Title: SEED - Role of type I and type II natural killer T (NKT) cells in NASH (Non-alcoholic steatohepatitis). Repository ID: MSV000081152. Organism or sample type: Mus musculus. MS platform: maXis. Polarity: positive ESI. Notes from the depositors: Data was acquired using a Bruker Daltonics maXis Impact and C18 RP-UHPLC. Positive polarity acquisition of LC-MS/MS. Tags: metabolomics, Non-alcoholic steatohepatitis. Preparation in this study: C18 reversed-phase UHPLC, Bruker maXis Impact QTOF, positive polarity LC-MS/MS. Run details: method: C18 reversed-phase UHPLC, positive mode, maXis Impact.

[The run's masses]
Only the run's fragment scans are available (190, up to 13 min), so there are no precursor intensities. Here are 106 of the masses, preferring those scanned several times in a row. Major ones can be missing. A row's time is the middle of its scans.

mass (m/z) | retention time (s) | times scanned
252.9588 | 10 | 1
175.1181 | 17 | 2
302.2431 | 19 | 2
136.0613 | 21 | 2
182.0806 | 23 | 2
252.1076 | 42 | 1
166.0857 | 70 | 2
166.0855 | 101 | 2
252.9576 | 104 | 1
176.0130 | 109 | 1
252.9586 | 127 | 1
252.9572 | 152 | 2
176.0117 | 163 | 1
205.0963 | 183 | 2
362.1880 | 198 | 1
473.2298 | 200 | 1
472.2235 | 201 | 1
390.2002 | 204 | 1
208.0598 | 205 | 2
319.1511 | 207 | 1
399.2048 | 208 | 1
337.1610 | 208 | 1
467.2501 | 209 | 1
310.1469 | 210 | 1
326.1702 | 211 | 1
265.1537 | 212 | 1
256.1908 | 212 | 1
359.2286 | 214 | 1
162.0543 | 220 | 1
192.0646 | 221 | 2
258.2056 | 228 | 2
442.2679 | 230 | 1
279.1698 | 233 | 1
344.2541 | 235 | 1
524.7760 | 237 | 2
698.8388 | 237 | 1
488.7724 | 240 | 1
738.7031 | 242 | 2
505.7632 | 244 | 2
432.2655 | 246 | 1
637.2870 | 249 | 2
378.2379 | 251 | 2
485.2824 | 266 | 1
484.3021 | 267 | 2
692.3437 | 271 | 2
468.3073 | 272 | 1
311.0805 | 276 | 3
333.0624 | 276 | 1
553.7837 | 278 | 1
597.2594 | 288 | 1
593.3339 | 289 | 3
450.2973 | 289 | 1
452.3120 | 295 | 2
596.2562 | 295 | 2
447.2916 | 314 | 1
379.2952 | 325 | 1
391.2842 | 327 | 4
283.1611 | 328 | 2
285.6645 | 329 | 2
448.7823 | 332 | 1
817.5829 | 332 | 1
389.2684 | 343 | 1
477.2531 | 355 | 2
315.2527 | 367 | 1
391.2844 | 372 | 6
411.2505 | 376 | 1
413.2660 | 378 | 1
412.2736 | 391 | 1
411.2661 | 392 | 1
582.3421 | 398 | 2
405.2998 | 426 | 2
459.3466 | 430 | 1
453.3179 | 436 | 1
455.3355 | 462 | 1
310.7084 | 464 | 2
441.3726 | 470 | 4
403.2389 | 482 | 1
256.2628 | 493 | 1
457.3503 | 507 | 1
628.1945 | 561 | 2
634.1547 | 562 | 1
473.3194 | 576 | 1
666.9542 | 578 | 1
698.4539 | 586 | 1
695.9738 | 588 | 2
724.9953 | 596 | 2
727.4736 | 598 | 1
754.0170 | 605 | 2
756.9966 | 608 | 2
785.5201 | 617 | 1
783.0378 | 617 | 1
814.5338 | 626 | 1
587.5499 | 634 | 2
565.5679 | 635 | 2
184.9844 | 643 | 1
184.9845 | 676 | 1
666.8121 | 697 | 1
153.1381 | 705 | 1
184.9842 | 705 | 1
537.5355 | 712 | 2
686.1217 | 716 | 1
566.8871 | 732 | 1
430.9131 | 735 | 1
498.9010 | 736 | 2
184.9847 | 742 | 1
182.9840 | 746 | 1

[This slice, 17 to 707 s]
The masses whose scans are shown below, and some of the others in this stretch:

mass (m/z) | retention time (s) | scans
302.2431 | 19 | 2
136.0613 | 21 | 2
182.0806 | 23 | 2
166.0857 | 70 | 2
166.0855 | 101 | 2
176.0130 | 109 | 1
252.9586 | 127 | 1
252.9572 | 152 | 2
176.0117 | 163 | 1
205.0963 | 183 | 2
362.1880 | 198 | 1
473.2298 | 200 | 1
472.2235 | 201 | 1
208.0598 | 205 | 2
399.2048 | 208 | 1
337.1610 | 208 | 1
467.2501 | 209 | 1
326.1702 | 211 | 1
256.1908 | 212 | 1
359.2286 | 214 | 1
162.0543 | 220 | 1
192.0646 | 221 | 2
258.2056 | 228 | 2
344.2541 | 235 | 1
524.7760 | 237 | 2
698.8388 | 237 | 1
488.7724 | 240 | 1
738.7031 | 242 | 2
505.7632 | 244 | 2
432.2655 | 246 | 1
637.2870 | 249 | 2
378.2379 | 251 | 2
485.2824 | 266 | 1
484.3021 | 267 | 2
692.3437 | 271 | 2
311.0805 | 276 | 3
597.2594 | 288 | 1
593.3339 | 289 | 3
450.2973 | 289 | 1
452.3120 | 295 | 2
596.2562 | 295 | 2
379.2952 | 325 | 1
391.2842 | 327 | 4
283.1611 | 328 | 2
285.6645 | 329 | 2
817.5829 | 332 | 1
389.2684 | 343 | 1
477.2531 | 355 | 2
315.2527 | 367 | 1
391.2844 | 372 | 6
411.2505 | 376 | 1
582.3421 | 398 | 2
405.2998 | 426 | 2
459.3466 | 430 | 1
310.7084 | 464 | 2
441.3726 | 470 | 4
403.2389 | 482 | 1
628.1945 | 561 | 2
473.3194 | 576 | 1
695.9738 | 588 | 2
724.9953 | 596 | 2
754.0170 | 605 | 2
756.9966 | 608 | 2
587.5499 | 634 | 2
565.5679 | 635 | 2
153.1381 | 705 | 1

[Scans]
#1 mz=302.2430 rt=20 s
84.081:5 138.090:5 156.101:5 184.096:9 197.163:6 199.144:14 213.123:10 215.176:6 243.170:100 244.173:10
Best ion formula, uncertain: C15H32N3O3+. (p = 0.64).
Peak formulas, by exact mass: 243.170 C12H23N2O3+ loss of C3H9N | 215.176 C11H23N2O2+ loss of C4H9NO | 199.144 C10H19N2O2+ | 197.163 C11H21N2O+ | 156.101 C8H14NO2+ | 138.090 C8H12NO+ | 84.081 C5H10N+

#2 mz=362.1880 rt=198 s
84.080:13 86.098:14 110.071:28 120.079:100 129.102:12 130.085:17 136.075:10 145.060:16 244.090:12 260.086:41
Likely formula C15H27N3O7 ([M+H]+, ion C15H28N3O7+). This scan alone may not settle the call. (p = 0.84).
Peak formulas, by exact mass: 260.086 C9H14N3O6+ | 244.090 C9H14N3O5+ | 145.060 C5H9N2O3+ | 136.075 C8H10NO+ | 130.085 C6H12NO2+ | 129.102 C6H13N2O+ | 120.079 C8H10N+ | 110.071 C5H8N3+ | 84.080 C5H10N+

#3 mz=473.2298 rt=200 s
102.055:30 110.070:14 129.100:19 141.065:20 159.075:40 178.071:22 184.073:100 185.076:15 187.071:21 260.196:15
Fragments with one fitting formula: 102.055 C4H8NO2+.

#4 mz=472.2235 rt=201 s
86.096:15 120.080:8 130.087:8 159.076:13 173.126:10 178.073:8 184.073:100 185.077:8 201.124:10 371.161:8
Fragments with one fitting formula: 130.087 C6H12NO2+, 120.080 C8H10N+, 86.096 C5H12N+.

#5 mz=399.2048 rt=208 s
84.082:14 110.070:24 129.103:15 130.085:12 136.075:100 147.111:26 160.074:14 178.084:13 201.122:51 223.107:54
Fragments with one fitting formula: 147.111 C6H15N2O2+, 129.103 C6H13N2O+, 84.082 C5H10N+.

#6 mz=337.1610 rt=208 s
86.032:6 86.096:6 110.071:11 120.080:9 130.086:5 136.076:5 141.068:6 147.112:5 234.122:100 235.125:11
Fragments with one fitting formula: 120.080 C8H10N+, 86.096 C5H12N+.

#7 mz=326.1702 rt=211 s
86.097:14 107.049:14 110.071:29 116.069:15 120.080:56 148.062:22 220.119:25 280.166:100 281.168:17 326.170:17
Ion formula C15H24N3O5+; adduct and structure open. (p = 0.99).
Peak formulas, by exact mass: 326.170 precursor | 280.166 C14H22N3O3+ loss of CH2O2 | 220.119 C9H18NO5+ | 120.080 C8H10N+ | 116.069 C5H10NO2+ | 110.071 C5H8N3+ | 107.049 C7H7O+ | 86.097 C5H12N+

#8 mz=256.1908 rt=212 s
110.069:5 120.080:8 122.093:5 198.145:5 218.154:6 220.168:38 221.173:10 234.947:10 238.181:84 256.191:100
Best ion formula, uncertain: C14H26NO3+. (p = 0.64).
Peak formulas, by exact mass: 256.191 precursor | 238.181 C14H24NO2+ loss of H2O | 220.168 C14H22NO+ loss of 2 H2O | 120.080 C8H10N+

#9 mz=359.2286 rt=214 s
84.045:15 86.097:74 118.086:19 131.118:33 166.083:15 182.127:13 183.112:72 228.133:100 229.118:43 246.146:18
Likely formula C16H30N4O5 ([M+H]+, ion C16H31N4O5+). (p = 0.99). Likely class: Carboxylic acids and derivatives.
Peak formulas, by exact mass: 229.118 C10H17N2O4+ | 228.133 C10H18N3O3+ | 183.112 C9H15N2O2+ | 182.127 C9H16N3O+ | 131.118 C6H15N2O+ | 118.086 C5H12NO2+ | 86.097 C5H12N+ | 84.045 C4H6NO+
Structure candidates for C16H30N4O5 [M+H]+, most likely first: Ile-Gln-Val, CCC(C)C(N)C(=O)NC(CCC(N)=O)C(=O)NC(C(=O)O)C(C)C 19% | Leu-Gln-Val, CC(C)CC(N)C(=O)NC(CCC(N)=O)C(=O)NC(C(=O)O)C(C)C 9% | other 72%

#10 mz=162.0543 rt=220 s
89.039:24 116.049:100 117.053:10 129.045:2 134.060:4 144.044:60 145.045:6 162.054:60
Likely formula C9H7NO2 ([M+H]+, ion C9H8NO2+). (p = 0.99).
Peak formulas, by exact mass: 162.054 precursor | 144.044 C9H6NO+ loss of H2O | 116.049 C8H6N+ loss of CH2O2 | 89.039 C7H5+ loss of C2H3NO2

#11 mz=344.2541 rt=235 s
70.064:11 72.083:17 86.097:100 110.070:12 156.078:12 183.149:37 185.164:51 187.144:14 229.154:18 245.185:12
Likely formula C17H33N3O4 ([M+H]+, ion C17H34N3O4+). (p = 0.95).
Peak formulas, by exact mass: 245.185 C12H25N2O3+ loss of C5H9NO | 229.154 C11H21N2O3+ | 187.144 C9H19N2O2+ | 185.164 C10H21N2O+ | 183.149 C10H19N2O+ | 110.070 C5H8N3+ | 86.097 C5H12N+ | 70.064 C4H8N+

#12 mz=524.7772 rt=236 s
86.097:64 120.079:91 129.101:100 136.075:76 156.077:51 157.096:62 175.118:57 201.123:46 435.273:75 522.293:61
Fragments with one fitting formula: 86.097 C5H12N+.

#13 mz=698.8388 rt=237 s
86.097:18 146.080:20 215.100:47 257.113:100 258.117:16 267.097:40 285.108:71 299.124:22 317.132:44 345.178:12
Fragments with one fitting formula: 146.080 C6H12NO3+, 86.097 C5H12N+.

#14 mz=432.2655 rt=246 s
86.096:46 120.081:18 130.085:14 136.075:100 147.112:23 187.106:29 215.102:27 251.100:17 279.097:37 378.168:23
Fragments with one fitting formula: 120.081 C8H10N+, 86.096 C5H12N+.

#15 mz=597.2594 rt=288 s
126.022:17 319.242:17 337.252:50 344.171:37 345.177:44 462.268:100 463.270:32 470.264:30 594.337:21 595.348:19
Best ion formula, uncertain: C26H46NO10S2+. What was isolated is the M+1 isotope of that ion. (p = 0.58)

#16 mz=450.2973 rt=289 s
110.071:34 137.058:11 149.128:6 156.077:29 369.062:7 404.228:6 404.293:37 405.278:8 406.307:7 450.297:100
Likely formula C24H39N3O5 ([M+H]+, ion C24H40N3O5+). (p = 0.77). Likely class: Carboxylic acids and derivatives.
Peak formulas, by exact mass: 450.297 precursor | 406.307 C23H40N3O3+ loss of CO2 | 404.293 C23H38N3O3+ loss of CH2O2 | 156.077 C6H10N3O2+ | 149.128 C6H17N2O2+ | 110.071 C5H8N3+

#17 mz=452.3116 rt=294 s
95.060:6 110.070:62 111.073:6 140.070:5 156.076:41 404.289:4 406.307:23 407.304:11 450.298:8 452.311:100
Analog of FA 18:2 amide of histidine; mass difference +34.0055, +H2O2. That gives C24H41N3O5 ([M+H]+). Probably two hydroxyls across a double bond; the site is not known. The scaffold is a hypothesis.
Peak formulas, by exact mass: 452.311 precursor | 406.307 C23H40N3O3+ loss of CH2O2 | 156.076 C6H10N3O2+ | 110.070 C5H8N3+ | 95.060 C5H7N2+

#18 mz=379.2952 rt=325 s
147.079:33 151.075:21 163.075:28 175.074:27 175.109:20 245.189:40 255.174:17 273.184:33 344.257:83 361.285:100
Likely formula C22H38N2O3 ([M+H]+, ion C22H39N2O3+). (p = 0.87).
Peak formulas, by exact mass: 361.285 C22H37N2O2+ loss of H2O | 344.257 C22H34NO2+ loss of H2O + NH3 | 245.189 C17H25O+ | 175.074 C11H11O2+ | 163.075 C10H11O2+ | 151.075 C9H11O2+ | 147.079 C10H11O+

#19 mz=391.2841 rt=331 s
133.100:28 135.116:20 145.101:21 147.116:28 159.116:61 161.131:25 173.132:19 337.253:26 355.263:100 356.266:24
Ion formula C24H39O4+; adduct and structure open. (p = 1.00).
Peak formulas, by exact mass: 355.263 C24H35O2+ loss of 2 H2O | 337.253 C24H33O+ loss of 3 H2O | 173.132 C13H17+ | 161.131 C12H17+ | 159.116 C12H15+ | 147.116 C11H15+ | 145.101 C11H13+ | 135.116 C10H15+ | 133.100 C10H13+

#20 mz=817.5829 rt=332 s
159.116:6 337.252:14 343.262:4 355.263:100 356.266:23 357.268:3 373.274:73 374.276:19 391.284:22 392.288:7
Ion formula C48H81O10+; adduct and structure open. (p = 1.00).
Peak formulas, by exact mass: 391.284 C24H39O4+ | 373.274 C24H37O3+ | 355.263 C24H35O2+ | 337.252 C24H33O+ | 159.116 C12H15+

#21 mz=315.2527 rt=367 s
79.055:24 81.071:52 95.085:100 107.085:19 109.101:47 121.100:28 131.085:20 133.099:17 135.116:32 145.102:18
Likely formula C18H34O4 ([M+H]+, ion C18H35O4+). (p = 0.87).
Peak formulas, by exact mass: 145.102 C11H13+ | 135.116 C10H15+ | 131.085 C10H11+ | 121.100 C9H13+ | 109.101 C8H13+ | 107.085 C8H11+ | 95.085 C7H11+ | 81.071 C6H9+ | 79.055 C6H7+
Structure candidates for C18H34O4 [M+H]+, most likely first: 18-hydroxy-(9,10)-epoxy-octadecanoate, O=C(O)CCCCCCCC1OC1CCCCCCCCO 11% | other 89%

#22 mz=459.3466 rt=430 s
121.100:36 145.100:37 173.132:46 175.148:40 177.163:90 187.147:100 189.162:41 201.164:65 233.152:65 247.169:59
Likely formula C29H46O4 ([M+H]+, ion C29H47O4+). (p = 0.99). Likely class: Prenol lipids.
Peak formulas, by exact mass: 247.169 C16H23O2+ | 233.152 C15H21O2+ | 201.164 C15H21+ | 189.162 C14H21+ | 187.147 C14H19+ | 177.163 C13H21+ | 175.148 C13H19+ | 173.132 C13H17+ | 145.100 C11H13+ | 121.100 C9H13+

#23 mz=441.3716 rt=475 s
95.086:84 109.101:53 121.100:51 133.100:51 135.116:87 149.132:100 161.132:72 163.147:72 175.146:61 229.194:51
Ion formula C30H49O2+; adduct and structure open. (p = 1.00).
Peak formulas, by exact mass: 229.194 C17H25+ | 175.146 C13H19+ | 163.147 C12H19+ | 161.132 C12H17+ | 149.132 C11H17+ | 135.116 C10H15+ | 133.100 C10H13+ | 121.100 C9H13+ | 109.101 C8H13+ | 95.086 C7H11+

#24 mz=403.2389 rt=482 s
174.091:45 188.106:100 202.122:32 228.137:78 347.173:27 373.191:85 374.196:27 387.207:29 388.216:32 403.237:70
Ranked ion formulas (unconfirmed): C26H31N2O2+ 0.16.

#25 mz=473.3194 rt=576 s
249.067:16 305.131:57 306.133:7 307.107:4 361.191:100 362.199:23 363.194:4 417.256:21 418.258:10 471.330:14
Likely formula C29H45O3P ([M+H]+, ion C29H46O3P+). (p = 0.94).
Peak formulas, by exact mass: 417.256 C25H38O3P+ loss of C4H8 | 361.191 C21H30O3P+ | 305.131 C17H22O3P+
Structure candidates for C29H45O3P [M+H]+, most likely first: CC(C)(C)c1ccc(OP(C)(=O)Oc2ccc(C(C)(C)C)cc2C(C)(C)C)c(C(C)(C)C)c1 25% | bis(2,4-ditert-butylphenyl) methyl phosphite, COP(Oc1ccc(C(C)(C)C)cc1C(C)(C)C)Oc1ccc(C(C)(C)C)cc1C(C)(C)C 14% | Cc1cc(C(C)(C)C)c(OP(O)Oc2ccc(C(C)(C)C)cc2C(C)(C)C)c(C(C)(C)C)c1 11% | other 50%

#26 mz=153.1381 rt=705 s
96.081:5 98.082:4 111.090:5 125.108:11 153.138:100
Ion formula C9H17N2+; adduct and structure open. (p = 1.00).
Peak formulas, by exact mass: 153.138 precursor | 125.108 C7H13N2+ loss of C2H4 | 111.090 C6H11N2+ loss of C3H6 | 96.081 C6H10N+ loss of C3H7N

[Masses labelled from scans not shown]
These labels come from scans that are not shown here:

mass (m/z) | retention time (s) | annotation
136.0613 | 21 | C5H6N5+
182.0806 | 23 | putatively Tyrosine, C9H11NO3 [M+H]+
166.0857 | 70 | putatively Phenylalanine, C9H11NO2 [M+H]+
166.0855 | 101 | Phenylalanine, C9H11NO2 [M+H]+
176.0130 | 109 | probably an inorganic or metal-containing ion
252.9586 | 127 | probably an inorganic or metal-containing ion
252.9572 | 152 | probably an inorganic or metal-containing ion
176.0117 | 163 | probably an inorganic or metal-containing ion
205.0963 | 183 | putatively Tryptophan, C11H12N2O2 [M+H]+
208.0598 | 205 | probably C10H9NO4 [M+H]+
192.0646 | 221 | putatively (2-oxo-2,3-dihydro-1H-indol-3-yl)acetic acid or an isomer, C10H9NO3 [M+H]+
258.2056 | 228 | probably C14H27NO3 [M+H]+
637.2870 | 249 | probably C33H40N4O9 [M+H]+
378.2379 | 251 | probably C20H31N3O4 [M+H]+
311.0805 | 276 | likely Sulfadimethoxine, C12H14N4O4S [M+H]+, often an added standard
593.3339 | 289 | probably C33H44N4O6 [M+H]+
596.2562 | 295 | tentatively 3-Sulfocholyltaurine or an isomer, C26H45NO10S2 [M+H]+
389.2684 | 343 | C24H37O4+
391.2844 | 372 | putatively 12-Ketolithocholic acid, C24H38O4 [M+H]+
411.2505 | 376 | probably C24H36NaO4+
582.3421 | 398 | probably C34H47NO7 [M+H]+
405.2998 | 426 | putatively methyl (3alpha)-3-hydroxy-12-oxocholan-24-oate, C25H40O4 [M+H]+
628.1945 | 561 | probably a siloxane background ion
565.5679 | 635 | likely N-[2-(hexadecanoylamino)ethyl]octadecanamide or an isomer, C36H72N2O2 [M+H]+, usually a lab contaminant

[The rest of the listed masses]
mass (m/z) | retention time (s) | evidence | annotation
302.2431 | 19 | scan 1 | tentatively C15H32N3O3+
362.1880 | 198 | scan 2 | probably C15H27N3O7 [M+H]+
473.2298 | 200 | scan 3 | unknown
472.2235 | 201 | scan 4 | unknown
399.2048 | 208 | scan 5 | unknown
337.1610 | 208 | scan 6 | unknown
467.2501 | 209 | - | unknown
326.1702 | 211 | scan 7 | C15H24N3O5+
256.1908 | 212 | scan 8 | tentatively C14H26NO3+
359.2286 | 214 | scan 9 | probably C16H30N4O5 [M+H]+
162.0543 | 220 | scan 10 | probably C9H7NO2 [M+H]+
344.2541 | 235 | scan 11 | probably C17H33N3O4 [M+H]+
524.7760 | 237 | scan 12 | unknown
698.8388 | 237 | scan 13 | unknown
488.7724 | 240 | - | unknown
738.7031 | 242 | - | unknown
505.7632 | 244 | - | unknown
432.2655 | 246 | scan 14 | unknown
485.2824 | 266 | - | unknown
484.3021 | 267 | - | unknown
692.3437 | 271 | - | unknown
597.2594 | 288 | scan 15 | perhaps an isotope peak of C26H46NO10S2+
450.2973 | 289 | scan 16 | probably C24H39N3O5 [M+H]+
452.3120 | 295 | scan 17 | probably C24H41N3O5 [M+H]+
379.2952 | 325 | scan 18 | probably C22H38N2O3 [M+H]+
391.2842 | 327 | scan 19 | C24H39O4+
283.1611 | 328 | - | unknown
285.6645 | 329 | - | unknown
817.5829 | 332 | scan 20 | C48H81O10+
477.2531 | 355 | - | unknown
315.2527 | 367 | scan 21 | probably C18H34O4 [M+H]+
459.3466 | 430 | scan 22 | probably C29H46O4 [M+H]+
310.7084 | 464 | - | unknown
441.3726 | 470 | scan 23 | C30H49O2+
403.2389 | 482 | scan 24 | unknown
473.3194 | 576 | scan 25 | probably C29H45O3P [M+H]+
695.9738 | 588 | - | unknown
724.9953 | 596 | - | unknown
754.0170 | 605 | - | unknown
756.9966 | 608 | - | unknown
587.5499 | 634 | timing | probably [M+Na]+ of the molecule that gives 565.5679 (likely N-[2-(hexadecanoylamino)ethyl]octadecanamide or an isomer), usually a lab contaminant
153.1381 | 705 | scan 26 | C9H17N2+

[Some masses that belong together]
- At 635 s, 2 masses probably come from one molecule, likely N-[2-(hexadecanoylamino)ethyl]octadecanamide or an isomer (C36H72N2O2), usually a lab contaminant: 565.5679 [M+H]+ and 587.5499 [M+Na]+.